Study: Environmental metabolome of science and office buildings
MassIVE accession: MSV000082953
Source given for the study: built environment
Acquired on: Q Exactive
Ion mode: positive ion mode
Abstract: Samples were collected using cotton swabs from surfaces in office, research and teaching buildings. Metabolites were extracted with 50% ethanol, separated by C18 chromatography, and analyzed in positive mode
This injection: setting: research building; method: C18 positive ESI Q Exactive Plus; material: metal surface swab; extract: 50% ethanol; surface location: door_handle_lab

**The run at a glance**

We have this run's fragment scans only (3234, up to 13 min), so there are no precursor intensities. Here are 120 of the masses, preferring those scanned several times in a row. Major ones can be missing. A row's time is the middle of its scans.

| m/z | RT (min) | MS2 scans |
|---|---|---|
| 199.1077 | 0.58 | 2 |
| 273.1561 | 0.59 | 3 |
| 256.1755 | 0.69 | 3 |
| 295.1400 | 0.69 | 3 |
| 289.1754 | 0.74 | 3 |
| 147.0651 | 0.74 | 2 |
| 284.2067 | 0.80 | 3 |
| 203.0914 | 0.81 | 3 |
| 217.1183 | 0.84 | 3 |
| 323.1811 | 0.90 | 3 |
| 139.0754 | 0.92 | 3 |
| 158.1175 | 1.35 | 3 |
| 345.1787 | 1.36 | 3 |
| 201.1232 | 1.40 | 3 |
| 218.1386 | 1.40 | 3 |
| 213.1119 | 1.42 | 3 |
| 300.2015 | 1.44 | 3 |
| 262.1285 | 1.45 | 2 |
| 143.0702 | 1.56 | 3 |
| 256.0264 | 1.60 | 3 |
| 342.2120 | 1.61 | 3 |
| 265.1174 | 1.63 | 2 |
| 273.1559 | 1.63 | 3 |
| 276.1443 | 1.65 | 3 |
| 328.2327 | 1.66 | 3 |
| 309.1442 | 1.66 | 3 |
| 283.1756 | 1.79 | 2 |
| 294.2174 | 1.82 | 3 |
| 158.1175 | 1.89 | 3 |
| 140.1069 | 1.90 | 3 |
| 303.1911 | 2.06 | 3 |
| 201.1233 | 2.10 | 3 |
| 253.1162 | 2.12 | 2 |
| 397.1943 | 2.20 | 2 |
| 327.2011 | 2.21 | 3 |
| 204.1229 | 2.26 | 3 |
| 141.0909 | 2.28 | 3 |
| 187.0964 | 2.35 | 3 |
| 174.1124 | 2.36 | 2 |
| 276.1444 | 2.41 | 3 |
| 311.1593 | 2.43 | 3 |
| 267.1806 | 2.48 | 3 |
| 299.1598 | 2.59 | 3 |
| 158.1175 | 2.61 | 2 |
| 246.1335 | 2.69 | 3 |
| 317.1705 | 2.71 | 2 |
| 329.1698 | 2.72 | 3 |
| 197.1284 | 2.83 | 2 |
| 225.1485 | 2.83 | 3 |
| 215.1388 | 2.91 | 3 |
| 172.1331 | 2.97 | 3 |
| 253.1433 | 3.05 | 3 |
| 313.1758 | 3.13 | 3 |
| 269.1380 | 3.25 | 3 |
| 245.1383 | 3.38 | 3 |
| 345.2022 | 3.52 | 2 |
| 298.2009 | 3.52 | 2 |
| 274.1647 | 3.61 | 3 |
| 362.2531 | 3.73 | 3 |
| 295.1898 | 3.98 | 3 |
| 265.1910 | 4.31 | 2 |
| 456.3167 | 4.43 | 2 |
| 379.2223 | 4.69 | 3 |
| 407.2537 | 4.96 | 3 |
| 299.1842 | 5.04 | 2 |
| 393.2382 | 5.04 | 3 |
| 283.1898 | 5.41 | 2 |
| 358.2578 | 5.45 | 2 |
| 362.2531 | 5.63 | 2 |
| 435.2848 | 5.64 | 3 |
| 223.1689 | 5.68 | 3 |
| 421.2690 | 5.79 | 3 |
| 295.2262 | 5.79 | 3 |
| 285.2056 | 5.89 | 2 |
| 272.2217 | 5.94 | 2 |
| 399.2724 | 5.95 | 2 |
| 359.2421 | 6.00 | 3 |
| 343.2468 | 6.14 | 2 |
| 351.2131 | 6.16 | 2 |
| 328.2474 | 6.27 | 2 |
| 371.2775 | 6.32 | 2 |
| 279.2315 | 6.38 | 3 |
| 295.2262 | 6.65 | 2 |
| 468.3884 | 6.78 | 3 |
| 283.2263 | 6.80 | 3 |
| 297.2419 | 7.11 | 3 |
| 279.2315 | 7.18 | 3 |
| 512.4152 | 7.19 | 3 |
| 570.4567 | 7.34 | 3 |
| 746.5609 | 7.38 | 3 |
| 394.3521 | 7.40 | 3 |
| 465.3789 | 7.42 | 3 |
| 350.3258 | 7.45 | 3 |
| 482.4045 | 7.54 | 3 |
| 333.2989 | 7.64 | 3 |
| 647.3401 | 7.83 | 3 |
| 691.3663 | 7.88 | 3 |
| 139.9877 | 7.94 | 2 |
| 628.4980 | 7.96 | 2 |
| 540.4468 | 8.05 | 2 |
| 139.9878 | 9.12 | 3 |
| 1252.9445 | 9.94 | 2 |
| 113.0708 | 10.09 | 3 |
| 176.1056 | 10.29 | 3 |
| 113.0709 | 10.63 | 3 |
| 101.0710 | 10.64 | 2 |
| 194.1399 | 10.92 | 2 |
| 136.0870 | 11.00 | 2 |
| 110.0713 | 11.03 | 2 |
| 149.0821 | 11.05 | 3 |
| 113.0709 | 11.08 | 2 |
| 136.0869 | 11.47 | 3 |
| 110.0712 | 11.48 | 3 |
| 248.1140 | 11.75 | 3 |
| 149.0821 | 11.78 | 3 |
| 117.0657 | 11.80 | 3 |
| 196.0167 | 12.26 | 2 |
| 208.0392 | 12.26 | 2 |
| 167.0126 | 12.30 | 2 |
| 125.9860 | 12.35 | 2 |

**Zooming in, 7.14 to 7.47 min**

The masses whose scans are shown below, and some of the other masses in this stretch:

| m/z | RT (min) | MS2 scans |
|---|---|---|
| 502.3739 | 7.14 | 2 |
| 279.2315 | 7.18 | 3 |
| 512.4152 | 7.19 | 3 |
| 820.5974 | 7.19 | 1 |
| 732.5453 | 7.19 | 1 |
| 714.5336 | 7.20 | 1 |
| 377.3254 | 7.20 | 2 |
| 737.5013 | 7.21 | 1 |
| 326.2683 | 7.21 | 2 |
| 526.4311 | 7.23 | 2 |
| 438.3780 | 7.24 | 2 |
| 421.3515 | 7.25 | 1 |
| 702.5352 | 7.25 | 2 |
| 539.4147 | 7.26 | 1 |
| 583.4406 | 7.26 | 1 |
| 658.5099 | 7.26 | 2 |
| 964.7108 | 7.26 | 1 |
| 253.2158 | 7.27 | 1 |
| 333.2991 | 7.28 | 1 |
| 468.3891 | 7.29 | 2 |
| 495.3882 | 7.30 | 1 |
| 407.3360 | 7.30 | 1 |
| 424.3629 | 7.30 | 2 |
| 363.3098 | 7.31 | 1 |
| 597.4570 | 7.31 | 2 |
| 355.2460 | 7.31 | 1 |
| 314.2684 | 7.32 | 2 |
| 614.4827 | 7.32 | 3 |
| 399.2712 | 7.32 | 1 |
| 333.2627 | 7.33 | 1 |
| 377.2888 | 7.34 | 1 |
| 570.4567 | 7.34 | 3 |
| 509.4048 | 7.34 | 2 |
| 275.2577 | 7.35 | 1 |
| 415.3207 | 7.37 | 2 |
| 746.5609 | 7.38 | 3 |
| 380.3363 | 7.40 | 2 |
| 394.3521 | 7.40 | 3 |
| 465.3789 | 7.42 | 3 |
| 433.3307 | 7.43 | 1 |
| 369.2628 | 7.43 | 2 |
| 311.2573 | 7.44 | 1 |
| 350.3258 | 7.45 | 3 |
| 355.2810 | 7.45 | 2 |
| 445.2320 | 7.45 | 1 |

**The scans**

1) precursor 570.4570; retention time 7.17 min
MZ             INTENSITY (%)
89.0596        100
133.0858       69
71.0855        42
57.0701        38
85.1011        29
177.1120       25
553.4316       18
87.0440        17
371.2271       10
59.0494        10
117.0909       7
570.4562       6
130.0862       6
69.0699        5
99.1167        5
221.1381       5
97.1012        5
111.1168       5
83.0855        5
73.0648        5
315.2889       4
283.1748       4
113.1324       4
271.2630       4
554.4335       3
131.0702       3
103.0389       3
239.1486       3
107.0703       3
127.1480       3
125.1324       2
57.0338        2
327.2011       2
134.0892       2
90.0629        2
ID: The ion is C29H64NO9+. Class: Organooxygen compounds.
Peaks: 57.0701 C4H9+; 59.0494 C3H7O+; 69.0699 C5H9+; 71.0855 C5H11+; 73.0648 C4H9O+; 83.0855 C6H11+; 85.1011 C6H13+; 87.0440 C4H7O2+; 89.0596 C4H9O2+; 97.1012 C7H13+; 99.1167 C7H15+; 111.1168 C8H15+; 117.0909 C6H13O2+; 133.0858 C6H13O3+; 177.1120 C8H17O4+; 221.1381 C10H21O5+; 371.2271 C16H35O9+; 553.4316 C29H61O9+ (NH3 lost); 570.4562 C29H64NO9+ precursor

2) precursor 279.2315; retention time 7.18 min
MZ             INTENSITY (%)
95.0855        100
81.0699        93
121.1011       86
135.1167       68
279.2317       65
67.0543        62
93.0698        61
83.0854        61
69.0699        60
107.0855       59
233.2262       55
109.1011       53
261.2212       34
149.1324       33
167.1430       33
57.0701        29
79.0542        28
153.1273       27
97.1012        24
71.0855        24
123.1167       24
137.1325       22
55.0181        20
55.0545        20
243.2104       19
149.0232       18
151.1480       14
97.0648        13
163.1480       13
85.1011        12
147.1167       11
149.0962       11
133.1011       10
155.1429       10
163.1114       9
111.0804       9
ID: The ion is C18H31O2+. Class: Fatty Acyls.
Peaks: 55.0181 C3H3O+; 55.0545 C4H7+; 57.0701 C4H9+; 67.0543 C5H7+; 69.0699 C5H9+; 71.0855 C5H11+; 79.0542 C6H7+; 81.0699 C6H9+; 83.0854 C6H11+; 85.1011 C6H13+; 93.0698 C7H9+; 95.0855 C7H11+; 97.0648 C6H9O+; 97.1012 C7H13+; 107.0855 C8H11+; 109.1011 C8H13+; 111.0804 C7H11O+; 121.1011 C9H13+; 123.1167 C9H15+; 133.1011 C10H13+; 135.1167 C10H15+; 137.1325 C10H17+; 147.1167 C11H15+; 149.0962 C10H13O+; 149.1324 C11H17+; 151.1480 C11H19+; 153.1273 C10H17O+; 155.1429 C10H19O+; 163.1114 C11H15O+; 163.1480 C12H19+; 167.1430 C11H19O+; 233.2262 C17H29+ (CH2O2 lost); 243.2104 C18H27+ (2 H2O lost); 261.2212 C18H29O+ (H2O lost); 279.2317 C18H31O2+ precursor

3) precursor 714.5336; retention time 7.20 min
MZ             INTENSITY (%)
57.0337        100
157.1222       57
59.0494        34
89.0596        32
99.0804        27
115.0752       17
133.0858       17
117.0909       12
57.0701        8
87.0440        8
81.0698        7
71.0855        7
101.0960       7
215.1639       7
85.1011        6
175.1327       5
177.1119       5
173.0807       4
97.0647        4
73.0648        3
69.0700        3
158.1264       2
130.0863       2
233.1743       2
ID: C36H76NO12+; most likely C36H72O12 as [M+NH4]+. No structure assigned.
Possible structures for C36H72O12 [M+NH4]+ (probability): C=CCOC(C)COC(C)COC(C)COC(C)COC(C)COC(C)COC(C)COC(C)COC(C)COC(C)COC(C)CO (in silico), p=5%; C=CCOCC(C)OCC(C)OCC(C)OCC(C)OCC(C)OCC(C)OCC(C)OCC(C)OCC(C)OCC(C)OCC(C)O (in silico), p=5%; other, p=90%
Peaks: 57.0337 C3H5O+; 57.0701 C4H9+; 59.0494 C3H7O+; 71.0855 C5H11+; 81.0698 C6H9+; 85.1011 C6H13+; 87.0440 C4H7O2+; 89.0596 C4H9O2+; 99.0804 C6H11O+; 101.0960 C6H13O+; 115.0752 C6H11O2+; 117.0909 C6H13O2+; 133.0858 C6H13O3+; 157.1222 C9H17O2+; 173.0807 C8H13O4+; 175.1327 C9H19O3+; 177.1119 C8H17O4+; 215.1639 C12H23O3+

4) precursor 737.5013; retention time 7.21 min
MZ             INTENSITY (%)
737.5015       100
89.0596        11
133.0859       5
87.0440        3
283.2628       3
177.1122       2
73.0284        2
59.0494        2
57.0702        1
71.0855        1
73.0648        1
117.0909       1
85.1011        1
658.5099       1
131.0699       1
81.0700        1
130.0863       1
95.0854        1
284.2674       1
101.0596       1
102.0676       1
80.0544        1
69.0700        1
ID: C36H74NaO13+; most likely C36H74O13 as [M+Na]+. No structure assigned. Class: Organooxygen compounds. This ion alone may not settle the call.
Peaks: 57.0702 C4H9+; 59.0494 C3H7O+; 69.0700 C5H9+; 71.0855 C5H11+; 73.0284 C3H5O2+; 73.0648 C4H9O+; 81.0700 C6H9+; 85.1011 C6H13+; 87.0440 C4H7O2+; 89.0596 C4H9O2+; 95.0854 C7H11+; 101.0596 C5H9O2+; 117.0909 C6H13O2+; 131.0699 C6H11O3+; 133.0859 C6H13O3+; 177.1122 C8H17O4+; 283.2628 C18H35O2+; 737.5015 C36H74NaO13+ precursor

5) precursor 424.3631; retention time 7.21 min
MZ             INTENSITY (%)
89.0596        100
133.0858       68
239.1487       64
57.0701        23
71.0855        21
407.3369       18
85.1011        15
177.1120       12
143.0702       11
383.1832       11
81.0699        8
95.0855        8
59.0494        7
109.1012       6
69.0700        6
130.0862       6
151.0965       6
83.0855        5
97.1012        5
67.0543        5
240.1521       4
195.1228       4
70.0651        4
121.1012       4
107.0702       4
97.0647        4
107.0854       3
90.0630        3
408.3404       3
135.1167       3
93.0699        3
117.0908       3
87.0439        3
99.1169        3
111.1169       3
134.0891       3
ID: Tentatively Laureth-5, CCCCCCCCCCCCOCCOCCOCCOCCOCCO or a related isomer (C22H46O6, [M+NH4]+). Class: Organooxygen compounds.
Peaks: 57.0701 C4H9+; 59.0494 C3H7O+; 67.0543 C5H7+; 69.0700 C5H9+; 71.0855 C5H11+; 81.0699 C6H9+; 83.0855 C6H11+; 85.1011 C6H13+; 95.0855 C7H11+; 97.1012 C7H13+; 109.1012 C8H13+; 143.0702 C7H11O3+; 151.0965 C6H15O4+; 195.1228 C8H19O5+; 239.1487 C10H23O6+; 407.3369 C22H47O6+ (NH3 lost)

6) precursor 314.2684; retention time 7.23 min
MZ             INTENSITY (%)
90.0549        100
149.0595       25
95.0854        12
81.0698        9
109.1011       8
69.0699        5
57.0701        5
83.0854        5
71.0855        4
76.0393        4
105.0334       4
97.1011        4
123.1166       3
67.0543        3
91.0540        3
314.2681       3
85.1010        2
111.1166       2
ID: Level 2: C18H35NO3 | [M+H]+ | CCCCCCCCCCCCCCC(=O)NC(C)C(=O)O Chain, branch and double-bond positions are not determined.
Peaks: 57.0701 C4H9+; 67.0543 C5H7+; 69.0699 C5H9+; 71.0855 C5H11+; 81.0698 C6H9+; 83.0854 C6H11+; 85.1010 C6H13+; 90.0549 C3H8NO2+; 95.0854 C7H11+; 97.1011 C7H13+; 109.1011 C8H13+; 111.1166 C8H15+; 123.1166 C9H15+; 314.2681 C18H36NO3+ precursor

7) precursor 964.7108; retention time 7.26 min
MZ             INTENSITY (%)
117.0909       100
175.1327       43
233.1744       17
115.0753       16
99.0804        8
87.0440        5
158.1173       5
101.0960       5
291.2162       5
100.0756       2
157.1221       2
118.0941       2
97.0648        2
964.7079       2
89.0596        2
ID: Likely CC(O)COC(C)COC(C)COC(C)COC(C)COC(C)COC(C)COC(C)COC(C)COC(C)COC(C)COC(C)COC(C)COC(C)COC(C)COC(C)CO (C48H98O17, [M+NH4]+). Class: Organooxygen compounds.
Possible structures for C48H98O17 [M+NH4]+ (probability): CC(O)COC(C)COC(C)COC(C)COC(C)COC(C)COC(C)COC(C)COC(C)COC(C)COC(C)COC(C)COC(C)COC(C)COC(C)COC(C)CO, p=75%; other, p=25%
Peaks: 87.0440 C4H7O2+; 99.0804 C6H11O+; 101.0960 C6H13O+; 115.0753 C6H11O2+; 117.0909 C6H13O2+; 158.1173 C8H16NO2+; 175.1327 C9H19O3+; 233.1744 C12H25O4+; 291.2162 C15H31O5+; 964.7079 C48H102NO17+ precursor

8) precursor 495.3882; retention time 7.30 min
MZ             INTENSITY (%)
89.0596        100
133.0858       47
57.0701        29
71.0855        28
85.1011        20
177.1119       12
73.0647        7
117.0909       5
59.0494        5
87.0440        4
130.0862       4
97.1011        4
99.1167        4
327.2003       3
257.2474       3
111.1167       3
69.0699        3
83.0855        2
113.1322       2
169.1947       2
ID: Tentatively Dodecylheptaglycol, CCCCCCCCCCCCOCCOCCOCCOCCOCCOCCOCCO or a related isomer (C26H54O8, [M+H]+). Class: Organooxygen compounds.
Peaks: 57.0701 C4H9+; 59.0494 C3H7O+; 71.0855 C5H11+; 73.0647 C4H9O+; 85.1011 C6H13+; 87.0440 C4H7O2+; 89.0596 C4H9O2+; 117.0909 C6H13O2+; 133.0858 C6H13O3+; 177.1119 C8H17O4+

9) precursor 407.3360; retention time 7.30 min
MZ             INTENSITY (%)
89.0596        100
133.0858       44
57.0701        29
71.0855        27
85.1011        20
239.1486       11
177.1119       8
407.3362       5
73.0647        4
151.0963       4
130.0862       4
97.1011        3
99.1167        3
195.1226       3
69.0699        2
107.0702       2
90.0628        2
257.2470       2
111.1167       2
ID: Comes out with scan 5, and together they fit one molecule, C22H46O6, as [M+NH4]+ there and [M+H]+ here. [M+H]+, C22H46O6, CCCCCCCCCCCCOCCOCCOCCOCCOCCO, Laureth-5 [level 2] Chain, branch and double-bond positions are not determined. Class: Organic oxygen compounds > Organooxygen compounds.
Peaks: 57.0701 C4H9+; 69.0699 C5H9+; 71.0855 C5H11+; 73.0647 C4H9O+; 85.1011 C6H13+; 97.1011 C7H13+; 99.1167 C7H15+; 111.1167 C8H15+; 151.0963 C6H15O4+; 195.1226 C8H19O5+; 239.1486 C10H23O6+; 407.3362 C22H47O6+ precursor

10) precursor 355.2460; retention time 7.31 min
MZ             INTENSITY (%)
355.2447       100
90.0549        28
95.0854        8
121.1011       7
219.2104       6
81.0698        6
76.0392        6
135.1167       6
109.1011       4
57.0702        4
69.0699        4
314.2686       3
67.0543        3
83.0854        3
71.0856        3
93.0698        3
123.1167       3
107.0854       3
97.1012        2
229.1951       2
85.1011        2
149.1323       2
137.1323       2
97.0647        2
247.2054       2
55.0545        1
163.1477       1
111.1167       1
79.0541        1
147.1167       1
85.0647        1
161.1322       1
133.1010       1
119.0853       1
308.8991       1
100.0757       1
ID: C18H36NaO5+; most likely C18H36O5 as [M+Na]+. No structure assigned. This ion alone may not settle the call.
Peaks: 55.0545 C4H7+; 57.0702 C4H9+; 67.0543 C5H7+; 69.0699 C5H9+; 71.0856 C5H11+; 81.0698 C6H9+; 83.0854 C6H11+; 85.1011 C6H13+; 93.0698 C7H9+; 95.0854 C7H11+; 97.0647 C6H9O+; 97.1012 C7H13+; 107.0854 C8H11+; 109.1011 C8H13+; 121.1011 C9H13+; 123.1167 C9H15+; 135.1167 C10H15+; 137.1323 C10H17+; 149.1323 C11H17+; 219.2104 C16H27+; 229.1951 C17H25+; 247.2054 C17H27O+; 355.2447 C18H36NaO5+ precursor

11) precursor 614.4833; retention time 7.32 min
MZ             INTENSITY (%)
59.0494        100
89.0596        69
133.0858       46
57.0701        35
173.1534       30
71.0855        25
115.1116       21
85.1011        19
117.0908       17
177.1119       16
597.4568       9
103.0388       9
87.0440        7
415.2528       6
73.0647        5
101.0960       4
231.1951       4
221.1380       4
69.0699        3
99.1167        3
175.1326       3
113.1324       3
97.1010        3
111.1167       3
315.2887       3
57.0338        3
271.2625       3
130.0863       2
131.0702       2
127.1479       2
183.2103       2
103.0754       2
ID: Tentatively CCCCCCCCCCCCCOCCOCCOCCOCCOCCOCCOCCOCCOCCO or a related isomer (C31H64O10, [M+NH4]+). Class: Organooxygen compounds.
Possible structures for C31H64O10 [M+NH4]+ (probability): CCCCCCCCCCCCCOCCOCCOCCOCCOCCOCCOCCOCCOCCO, p=9%; CCCCCCCCCCOCC(C)OCC(C)OCC(C)OCCOCCOCCOCCOCCOCCO, p=7%; CCCCCCCOCC(C)OCC(C)OCC(C)OCC(C)OCC(C)OCC(C)OCCOCCOCCO (in silico), p=5%; other, p=79%
Peaks: 57.0701 C4H9+; 59.0494 C3H7O+; 71.0855 C5H11+; 73.0647 C4H9O+; 85.1011 C6H13+; 87.0440 C4H7O2+; 89.0596 C4H9O2+; 101.0960 C6H13O+; 103.0388 C4H7O3+; 115.1116 C7H15O+; 117.0908 C6H13O2+; 133.0858 C6H13O3+; 173.1534 C10H21O2+; 177.1119 C8H17O4+; 415.2528 C18H39O10+; 597.4568 C31H65O10+ (NH3 lost)

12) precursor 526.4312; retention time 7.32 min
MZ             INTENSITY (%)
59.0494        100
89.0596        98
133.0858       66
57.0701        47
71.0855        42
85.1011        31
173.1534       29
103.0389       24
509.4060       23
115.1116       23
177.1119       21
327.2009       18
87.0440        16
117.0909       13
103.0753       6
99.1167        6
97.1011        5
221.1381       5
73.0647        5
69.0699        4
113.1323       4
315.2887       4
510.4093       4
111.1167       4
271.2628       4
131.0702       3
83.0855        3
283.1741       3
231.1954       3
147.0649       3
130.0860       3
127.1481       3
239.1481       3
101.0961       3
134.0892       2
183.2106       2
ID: C27H60NO8+; most likely C27H56O8 as [M+NH4]+. No structure assigned. Class: Organooxygen compounds.
Possible structures for C27H56O8 [M+NH4]+ (probability): CCCCCCCCCCCCCOCCOCCOCCOCCOCCOCCOCCO, p=25%; CC(C)CCCCCCCCCCOCCOCCOCCOCCOCCOCCOCCO, p=10%; other, p=65%
Peaks: 57.0701 C4H9+; 59.0494 C3H7O+; 69.0699 C5H9+; 71.0855 C5H11+; 73.0647 C4H9O+; 85.1011 C6H13+; 87.0440 C4H7O2+; 97.1011 C7H13+; 99.1167 C7H15+; 103.0389 C4H7O3+; 103.0753 C5H11O2+; 113.1323 C8H17+; 115.1116 C7H15O+; 117.0909 C6H13O2+; 173.1534 C10H21O2+; 327.2009 C14H31O8+; 509.4060 C27H57O8+ (NH3 lost)

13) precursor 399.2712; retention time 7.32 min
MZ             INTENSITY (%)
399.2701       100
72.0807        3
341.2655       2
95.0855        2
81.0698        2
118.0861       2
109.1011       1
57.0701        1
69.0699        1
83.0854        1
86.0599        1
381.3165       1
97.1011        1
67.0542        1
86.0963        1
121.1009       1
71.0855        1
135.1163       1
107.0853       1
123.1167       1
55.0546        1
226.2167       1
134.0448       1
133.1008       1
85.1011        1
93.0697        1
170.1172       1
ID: Low-mass fragments fit 170.1172 C9H16NO2+, 135.1163 C10H15+, 133.1008 C10H13+, 123.1167 C9H15+, 121.1009 C9H13+, 118.0861 C5H12NO2+, 109.1011 C8H13+, 107.0853 C8H11+, 97.1011 C7H13+, 95.0855 C7H11+, 93.0697 C7H9+, 86.0963 C5H12N+, 86.0599 C4H8NO+, 85.1011 C6H13+, 83.0854 C6H11+, 81.0698 C6H9+, 72.0807 C4H10N+, 71.0855 C5H11+, 69.0699 C5H9+, 67.0542 C5H7+, 57.0701 C4H9+, 55.0546 C4H7+. Possible markers: 86.0963 (leucine or isoleucine immonium).

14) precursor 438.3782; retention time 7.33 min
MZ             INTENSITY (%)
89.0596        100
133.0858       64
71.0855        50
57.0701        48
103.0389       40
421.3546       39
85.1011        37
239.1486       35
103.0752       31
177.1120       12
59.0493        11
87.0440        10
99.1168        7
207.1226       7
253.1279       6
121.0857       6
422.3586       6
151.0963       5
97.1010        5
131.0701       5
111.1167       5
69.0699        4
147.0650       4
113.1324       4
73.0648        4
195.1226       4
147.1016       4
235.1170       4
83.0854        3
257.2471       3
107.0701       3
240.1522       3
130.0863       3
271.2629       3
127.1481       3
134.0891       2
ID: C23H52NO6+; most likely C23H48O6 as [M+NH4]+. No structure assigned. Class: Organooxygen compounds.
Peaks: 57.0701 C4H9+; 59.0493 C3H7O+; 69.0699 C5H9+; 71.0855 C5H11+; 73.0648 C4H9O+; 85.1011 C6H13+; 87.0440 C4H7O2+; 97.1010 C7H13+; 99.1168 C7H15+; 103.0389 C4H7O3+; 103.0752 C5H11O2+; 111.1167 C8H15+; 113.1324 C8H17+; 121.0857 C5H13O3+; 131.0701 C6H11O3+; 147.0650 C6H11O4+; 151.0963 C6H15O4+; 207.1226 C9H19O5+; 239.1486 C10H23O6+

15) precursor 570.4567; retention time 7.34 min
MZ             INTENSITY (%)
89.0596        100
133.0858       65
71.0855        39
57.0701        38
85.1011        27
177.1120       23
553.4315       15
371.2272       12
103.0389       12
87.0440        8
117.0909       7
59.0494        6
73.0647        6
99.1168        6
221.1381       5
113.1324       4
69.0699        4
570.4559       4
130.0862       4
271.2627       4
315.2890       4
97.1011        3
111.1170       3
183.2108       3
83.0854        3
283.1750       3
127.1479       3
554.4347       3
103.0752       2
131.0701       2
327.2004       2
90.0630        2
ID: Tentatively CCCCCCCCCCCCCOCCOCCOCCOCCOCCOCCOCCOCCO or a related isomer (C29H60O9, [M+NH4]+). Class: Organooxygen compounds.
Possible structures for C29H60O9 [M+NH4]+ (probability): CCCCCCCCCCCCCOCCOCCOCCOCCOCCOCCOCCOCCO, p=41%; CC(C)CCCCCCCCCCOCCOCCOCCOCCOCCOCCOCCOCCO, p=10%; other, p=49%
Peaks: 57.0701 C4H9+; 59.0494 C3H7O+; 69.0699 C5H9+; 71.0855 C5H11+; 73.0647 C4H9O+; 85.1011 C6H13+; 87.0440 C4H7O2+; 89.0596 C4H9O2+; 99.1168 C7H15+; 103.0389 C4H7O3+; 113.1324 C8H17+; 117.0909 C6H13O2+; 133.0858 C6H13O3+; 177.1120 C8H17O4+; 221.1381 C10H21O5+; 371.2272 C16H35O9+; 553.4315 C29H61O9+ (NH3 lost); 570.4559 C29H64NO9+ precursor

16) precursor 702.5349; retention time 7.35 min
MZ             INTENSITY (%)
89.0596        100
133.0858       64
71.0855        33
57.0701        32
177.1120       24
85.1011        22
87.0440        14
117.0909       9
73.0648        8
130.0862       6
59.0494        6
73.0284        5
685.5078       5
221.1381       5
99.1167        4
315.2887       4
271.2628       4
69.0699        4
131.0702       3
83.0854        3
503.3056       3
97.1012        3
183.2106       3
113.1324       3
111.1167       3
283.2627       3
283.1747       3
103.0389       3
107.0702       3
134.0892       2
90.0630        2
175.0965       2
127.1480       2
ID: C35H76NO12+; most likely C35H72O12 as [M+NH4]+. No structure assigned. Class: Organooxygen compounds.
Peaks: 57.0701 C4H9+; 59.0494 C3H7O+; 71.0855 C5H11+; 73.0284 C3H5O2+; 73.0648 C4H9O+; 85.1011 C6H13+; 87.0440 C4H7O2+; 89.0596 C4H9O2+; 99.1167 C7H15+; 117.0909 C6H13O2+; 133.0858 C6H13O3+; 177.1120 C8H17O4+; 221.1381 C10H21O5+; 685.5078 C35H73O12+ (NH3 lost)

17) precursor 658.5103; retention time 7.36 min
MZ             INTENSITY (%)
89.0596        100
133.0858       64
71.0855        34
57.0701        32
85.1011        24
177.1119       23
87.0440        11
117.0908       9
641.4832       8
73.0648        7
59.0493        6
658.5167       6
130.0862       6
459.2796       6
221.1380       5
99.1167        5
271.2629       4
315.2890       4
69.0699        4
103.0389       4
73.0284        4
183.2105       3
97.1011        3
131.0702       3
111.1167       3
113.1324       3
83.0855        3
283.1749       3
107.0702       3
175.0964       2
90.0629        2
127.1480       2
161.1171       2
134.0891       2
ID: The ion is C33H72NO11+. Class: Organooxygen compounds.
Peaks: 57.0701 C4H9+; 59.0493 C3H7O+; 71.0855 C5H11+; 73.0648 C4H9O+; 85.1011 C6H13+; 87.0440 C4H7O2+; 89.0596 C4H9O2+; 99.1167 C7H15+; 117.0908 C6H13O2+; 133.0858 C6H13O3+; 177.1119 C8H17O4+; 221.1380 C10H21O5+; 271.2629 C17H35O2+; 315.2890 C19H39O3+; 459.2796 C20H43O11+; 641.4832 C33H69O11+ (NH3 lost); 658.5167 C33H72NO11+ precursor

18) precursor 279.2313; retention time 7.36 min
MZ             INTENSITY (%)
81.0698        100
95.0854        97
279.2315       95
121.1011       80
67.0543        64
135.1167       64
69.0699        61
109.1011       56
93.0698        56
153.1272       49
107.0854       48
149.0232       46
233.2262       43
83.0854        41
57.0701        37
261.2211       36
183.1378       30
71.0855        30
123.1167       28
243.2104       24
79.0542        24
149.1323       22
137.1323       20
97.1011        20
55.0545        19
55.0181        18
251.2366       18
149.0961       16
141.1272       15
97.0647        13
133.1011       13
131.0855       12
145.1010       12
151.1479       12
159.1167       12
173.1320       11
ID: The ion is C18H31O2+. Class: Fatty Acyls.
Peaks: 55.0181 C3H3O+; 55.0545 C4H7+; 57.0701 C4H9+; 67.0543 C5H7+; 69.0699 C5H9+; 71.0855 C5H11+; 79.0542 C6H7+; 81.0698 C6H9+; 83.0854 C6H11+; 93.0698 C7H9+; 95.0854 C7H11+; 97.0647 C6H9O+; 97.1011 C7H13+; 107.0854 C8H11+; 109.1011 C8H13+; 121.1011 C9H13+; 123.1167 C9H15+; 131.0855 C10H11+; 133.1011 C10H13+; 135.1167 C10H15+; 137.1323 C10H17+; 141.1272 C9H17O+; 145.1010 C11H13+; 149.0961 C10H13O+; 149.1323 C11H17+; 151.1479 C11H19+; 153.1272 C10H17O+; 183.1378 C11H19O2+ (C7H12 lost); 233.2262 C17H29+ (CH2O2 lost); 243.2104 C18H27+ (2 H2O lost); 251.2366 C17H31O+ (CO lost); 261.2211 C18H29O+ (H2O lost); 279.2315 C18H31O2+ precursor

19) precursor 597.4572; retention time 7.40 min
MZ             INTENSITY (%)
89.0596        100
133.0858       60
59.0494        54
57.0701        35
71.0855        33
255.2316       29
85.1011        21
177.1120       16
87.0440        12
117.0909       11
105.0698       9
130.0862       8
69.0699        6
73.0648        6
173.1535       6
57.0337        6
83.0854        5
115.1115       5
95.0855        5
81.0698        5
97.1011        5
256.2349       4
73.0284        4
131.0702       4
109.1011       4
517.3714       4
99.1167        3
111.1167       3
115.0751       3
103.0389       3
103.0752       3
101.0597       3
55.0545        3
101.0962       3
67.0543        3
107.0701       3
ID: Elutes with scan 11, and together they fit one molecule, C31H64O10, as [M+NH4]+ there and [M+H]+ here. So this ion is probably C31H65O10+.
Possible structures for C31H64O10 [M+H]+ (probability): CCCCCCCCCCCCCOCCOCCOCCOCCOCCOCCOCCOCCOCCO, p=29%; CC(C)CCCCCCCCCCOCCOCCOCCOCCOCCOCCOCCOCCOCCO, p=6%; CCCCCCCCCCC(C)COCCOCCOCCOCCOCCOCCOCCOCCOCCO, p=3%; other, p=62%
Peaks: 57.0337 C3H5O+; 57.0701 C4H9+; 59.0494 C3H7O+; 69.0699 C5H9+; 71.0855 C5H11+; 73.0284 C3H5O2+; 73.0648 C4H9O+; 81.0698 C6H9+; 83.0854 C6H11+; 85.1011 C6H13+; 87.0440 C4H7O2+; 89.0596 C4H9O2+; 95.0855 C7H11+; 97.1011 C7H13+; 105.0698 C8H9+; 115.1115 C7H15O+; 117.0909 C6H13O2+; 131.0702 C6H11O3+; 133.0858 C6H13O3+; 173.1535 C10H21O2+; 177.1120 C8H17O4+; 255.2316 C16H31O2+

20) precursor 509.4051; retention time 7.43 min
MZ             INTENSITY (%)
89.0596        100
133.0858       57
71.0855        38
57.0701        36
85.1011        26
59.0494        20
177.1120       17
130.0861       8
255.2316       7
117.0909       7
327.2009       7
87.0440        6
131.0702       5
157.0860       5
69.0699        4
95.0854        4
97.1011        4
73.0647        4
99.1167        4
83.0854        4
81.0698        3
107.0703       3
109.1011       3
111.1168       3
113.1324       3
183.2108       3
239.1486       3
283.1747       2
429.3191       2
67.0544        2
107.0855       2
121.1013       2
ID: C27H57O8+; most likely C27H56O8 as [M+H]+. No structure assigned. Class: Organooxygen compounds.
Peaks: 57.0701 C4H9+; 59.0494 C3H7O+; 69.0699 C5H9+; 71.0855 C5H11+; 73.0647 C4H9O+; 85.1011 C6H13+; 87.0440 C4H7O2+; 95.0854 C7H11+; 97.1011 C7H13+; 117.0909 C6H13O2+; 131.0702 C6H11O3+; 157.0860 C8H13O3+; 255.2316 C16H31O2+; 327.2009 C14H31O8+

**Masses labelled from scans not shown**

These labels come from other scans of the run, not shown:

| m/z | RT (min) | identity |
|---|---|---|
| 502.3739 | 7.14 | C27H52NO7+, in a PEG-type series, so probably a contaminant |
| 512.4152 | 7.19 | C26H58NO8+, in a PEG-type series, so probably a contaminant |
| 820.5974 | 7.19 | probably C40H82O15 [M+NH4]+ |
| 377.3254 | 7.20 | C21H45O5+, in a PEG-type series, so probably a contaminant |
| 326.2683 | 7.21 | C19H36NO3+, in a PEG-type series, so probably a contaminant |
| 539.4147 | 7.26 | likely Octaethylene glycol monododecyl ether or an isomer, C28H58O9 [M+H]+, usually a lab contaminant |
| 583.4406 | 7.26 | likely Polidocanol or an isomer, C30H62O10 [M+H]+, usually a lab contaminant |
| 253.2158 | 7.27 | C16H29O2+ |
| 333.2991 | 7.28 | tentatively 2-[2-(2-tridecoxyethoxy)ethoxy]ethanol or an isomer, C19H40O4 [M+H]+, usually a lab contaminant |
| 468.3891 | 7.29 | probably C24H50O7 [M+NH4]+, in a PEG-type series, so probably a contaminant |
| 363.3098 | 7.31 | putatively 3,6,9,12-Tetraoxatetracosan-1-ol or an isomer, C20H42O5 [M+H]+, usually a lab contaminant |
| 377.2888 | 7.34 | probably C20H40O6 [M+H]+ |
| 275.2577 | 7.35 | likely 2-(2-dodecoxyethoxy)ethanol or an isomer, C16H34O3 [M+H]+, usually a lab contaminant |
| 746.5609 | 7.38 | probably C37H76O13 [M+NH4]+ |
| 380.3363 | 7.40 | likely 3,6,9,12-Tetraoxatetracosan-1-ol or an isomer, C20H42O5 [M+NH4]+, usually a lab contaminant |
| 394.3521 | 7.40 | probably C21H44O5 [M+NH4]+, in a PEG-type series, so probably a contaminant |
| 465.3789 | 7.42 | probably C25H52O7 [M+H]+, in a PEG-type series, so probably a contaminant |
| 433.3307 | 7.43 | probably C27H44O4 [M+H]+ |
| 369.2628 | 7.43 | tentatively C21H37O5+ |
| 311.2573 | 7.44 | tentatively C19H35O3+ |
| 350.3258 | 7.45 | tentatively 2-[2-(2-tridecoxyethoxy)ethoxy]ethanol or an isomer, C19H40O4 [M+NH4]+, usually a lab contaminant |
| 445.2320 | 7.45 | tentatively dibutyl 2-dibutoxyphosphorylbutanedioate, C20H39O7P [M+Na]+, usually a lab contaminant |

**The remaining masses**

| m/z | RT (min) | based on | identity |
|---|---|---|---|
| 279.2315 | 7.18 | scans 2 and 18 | C18H31O2+ |
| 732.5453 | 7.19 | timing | probably [M+NH4]+ of the molecule that gives 737.5013 (C36H74O13) |
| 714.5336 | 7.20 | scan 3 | probably C36H72O12 [M+NH4]+ |
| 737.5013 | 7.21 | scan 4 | probably C36H74O13 [M+Na]+ |
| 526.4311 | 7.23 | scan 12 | probably C27H56O8 [M+NH4]+, in a PEG-type series, so probably a contaminant |
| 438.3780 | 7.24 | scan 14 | probably C23H48O6 [M+NH4]+, in a PEG-type series, so probably a contaminant |
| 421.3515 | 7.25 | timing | probably [M+H]+ of the molecule that gives 438.3780 (C23H48O6), in a PEG-type series, so probably a contaminant |
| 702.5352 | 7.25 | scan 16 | probably C35H72O12 [M+NH4]+ |
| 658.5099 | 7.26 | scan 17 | C33H72NO11+ |
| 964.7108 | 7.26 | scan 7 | likely CC(O)COC(C)COC(C)COC(C)COC(C)COC(C)COC(C)COC(C)COC(C)COC(C)COC(C)COC(C)COC(C)COC(C)COC(C)COC(C)CO, C48H98O17 [M+NH4]+, usually a lab contaminant |
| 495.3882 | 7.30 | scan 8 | tentatively Dodecylheptaglycol or an isomer, C26H54O8 [M+H]+, usually a lab contaminant |
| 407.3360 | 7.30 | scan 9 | putatively Laureth-5 or an isomer, C22H46O6 [M+H]+, usually a lab contaminant |
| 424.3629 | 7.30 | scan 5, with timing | probably [M+NH4]+ of the molecule that gives 407.3360 (putatively Laureth-5 or an isomer), usually a lab contaminant |
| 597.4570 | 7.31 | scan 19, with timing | probably [M+H]+ of the molecule that gives 614.4827 (tentatively CCCCCCCCCCCCCOCCOCCOCCOCCOCCOCCOCCOCCOCCO or an isomer), usually a lab contaminant |
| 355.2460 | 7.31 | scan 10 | probably C18H36O5 [M+Na]+ |
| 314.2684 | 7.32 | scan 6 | putatively CCCCCCCCCCCCCCC(=O)NC(C)C(=O)O or an isomer, C18H35NO3 [M+H]+ |
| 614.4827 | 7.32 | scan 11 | tentatively CCCCCCCCCCCCCOCCOCCOCCOCCOCCOCCOCCOCCOCCO or an isomer, C31H64O10 [M+NH4]+, usually a lab contaminant |
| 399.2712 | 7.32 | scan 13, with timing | probably [M+Na]+ of the molecule that gives 377.2888 (C20H40O6) |
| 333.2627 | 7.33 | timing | probably [M+H]+ of the molecule that gives 355.2460 (C18H36O5) |
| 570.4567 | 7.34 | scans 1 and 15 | tentatively CCCCCCCCCCCCCOCCOCCOCCOCCOCCOCCOCCOCCO or an isomer, C29H60O9 [M+NH4]+, usually a lab contaminant |
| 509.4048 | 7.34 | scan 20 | probably C27H56O8 [M+H]+, in a PEG-type series, so probably a contaminant |
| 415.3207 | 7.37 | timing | probably [M+H-H2O]+ of the molecule that gives 433.3307 (C27H44O4) |
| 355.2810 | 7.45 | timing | probably [M+Na]+ of the molecule that gives 350.3258 (tentatively 2-[2-(2-tridecoxyethoxy)ethoxy]ethanol or an isomer), usually a lab contaminant |

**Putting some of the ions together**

- At 7.21 min, 2 masses probably come from one molecule, C36H74O13: 737.5013 [M+Na]+ and 732.5453 [M+NH4]+.
- At 7.24 min, 2 masses probably come from one molecule, C23H48O6, in a PEG-type series, so probably a contaminant: 438.3780 [M+NH4]+ and 421.3515 [M+H]+.
- At 7.30 min, 2 masses probably come from one molecule, putatively Laureth-5 or an isomer (C22H46O6), usually a lab contaminant: 407.3360 [M+H]+ and 424.3629 [M+NH4]+.
- At 7.31 min, 2 masses probably come from one molecule, C18H36O5: 355.2460 [M+Na]+ and 333.2627 [M+H]+.
- At 7.32 min, 2 masses probably come from one molecule, tentatively CCCCCCCCCCCCCOCCOCCOCCOCCOCCOCCOCCOCCOCCO or an isomer (C31H64O10), usually a lab contaminant: 614.4827 [M+NH4]+ and 597.4570 [M+H]+.
- At 7.34 min, 2 masses probably come from one molecule, C20H40O6: 377.2888 [M+H]+ and 399.2712 [M+Na]+.
- At 7.43 min, 2 masses probably come from one molecule, C27H44O4: 433.3307 [M+H]+ and 415.3207 [M+H-H2O]+.
- At 7.45 min, 2 masses probably come from one molecule, tentatively 2-[2-(2-tridecoxyethoxy)ethoxy]ethanol or an isomer (C19H40O4), usually a lab contaminant: 350.3258 [M+NH4]+ and 355.2810 [M+Na]+.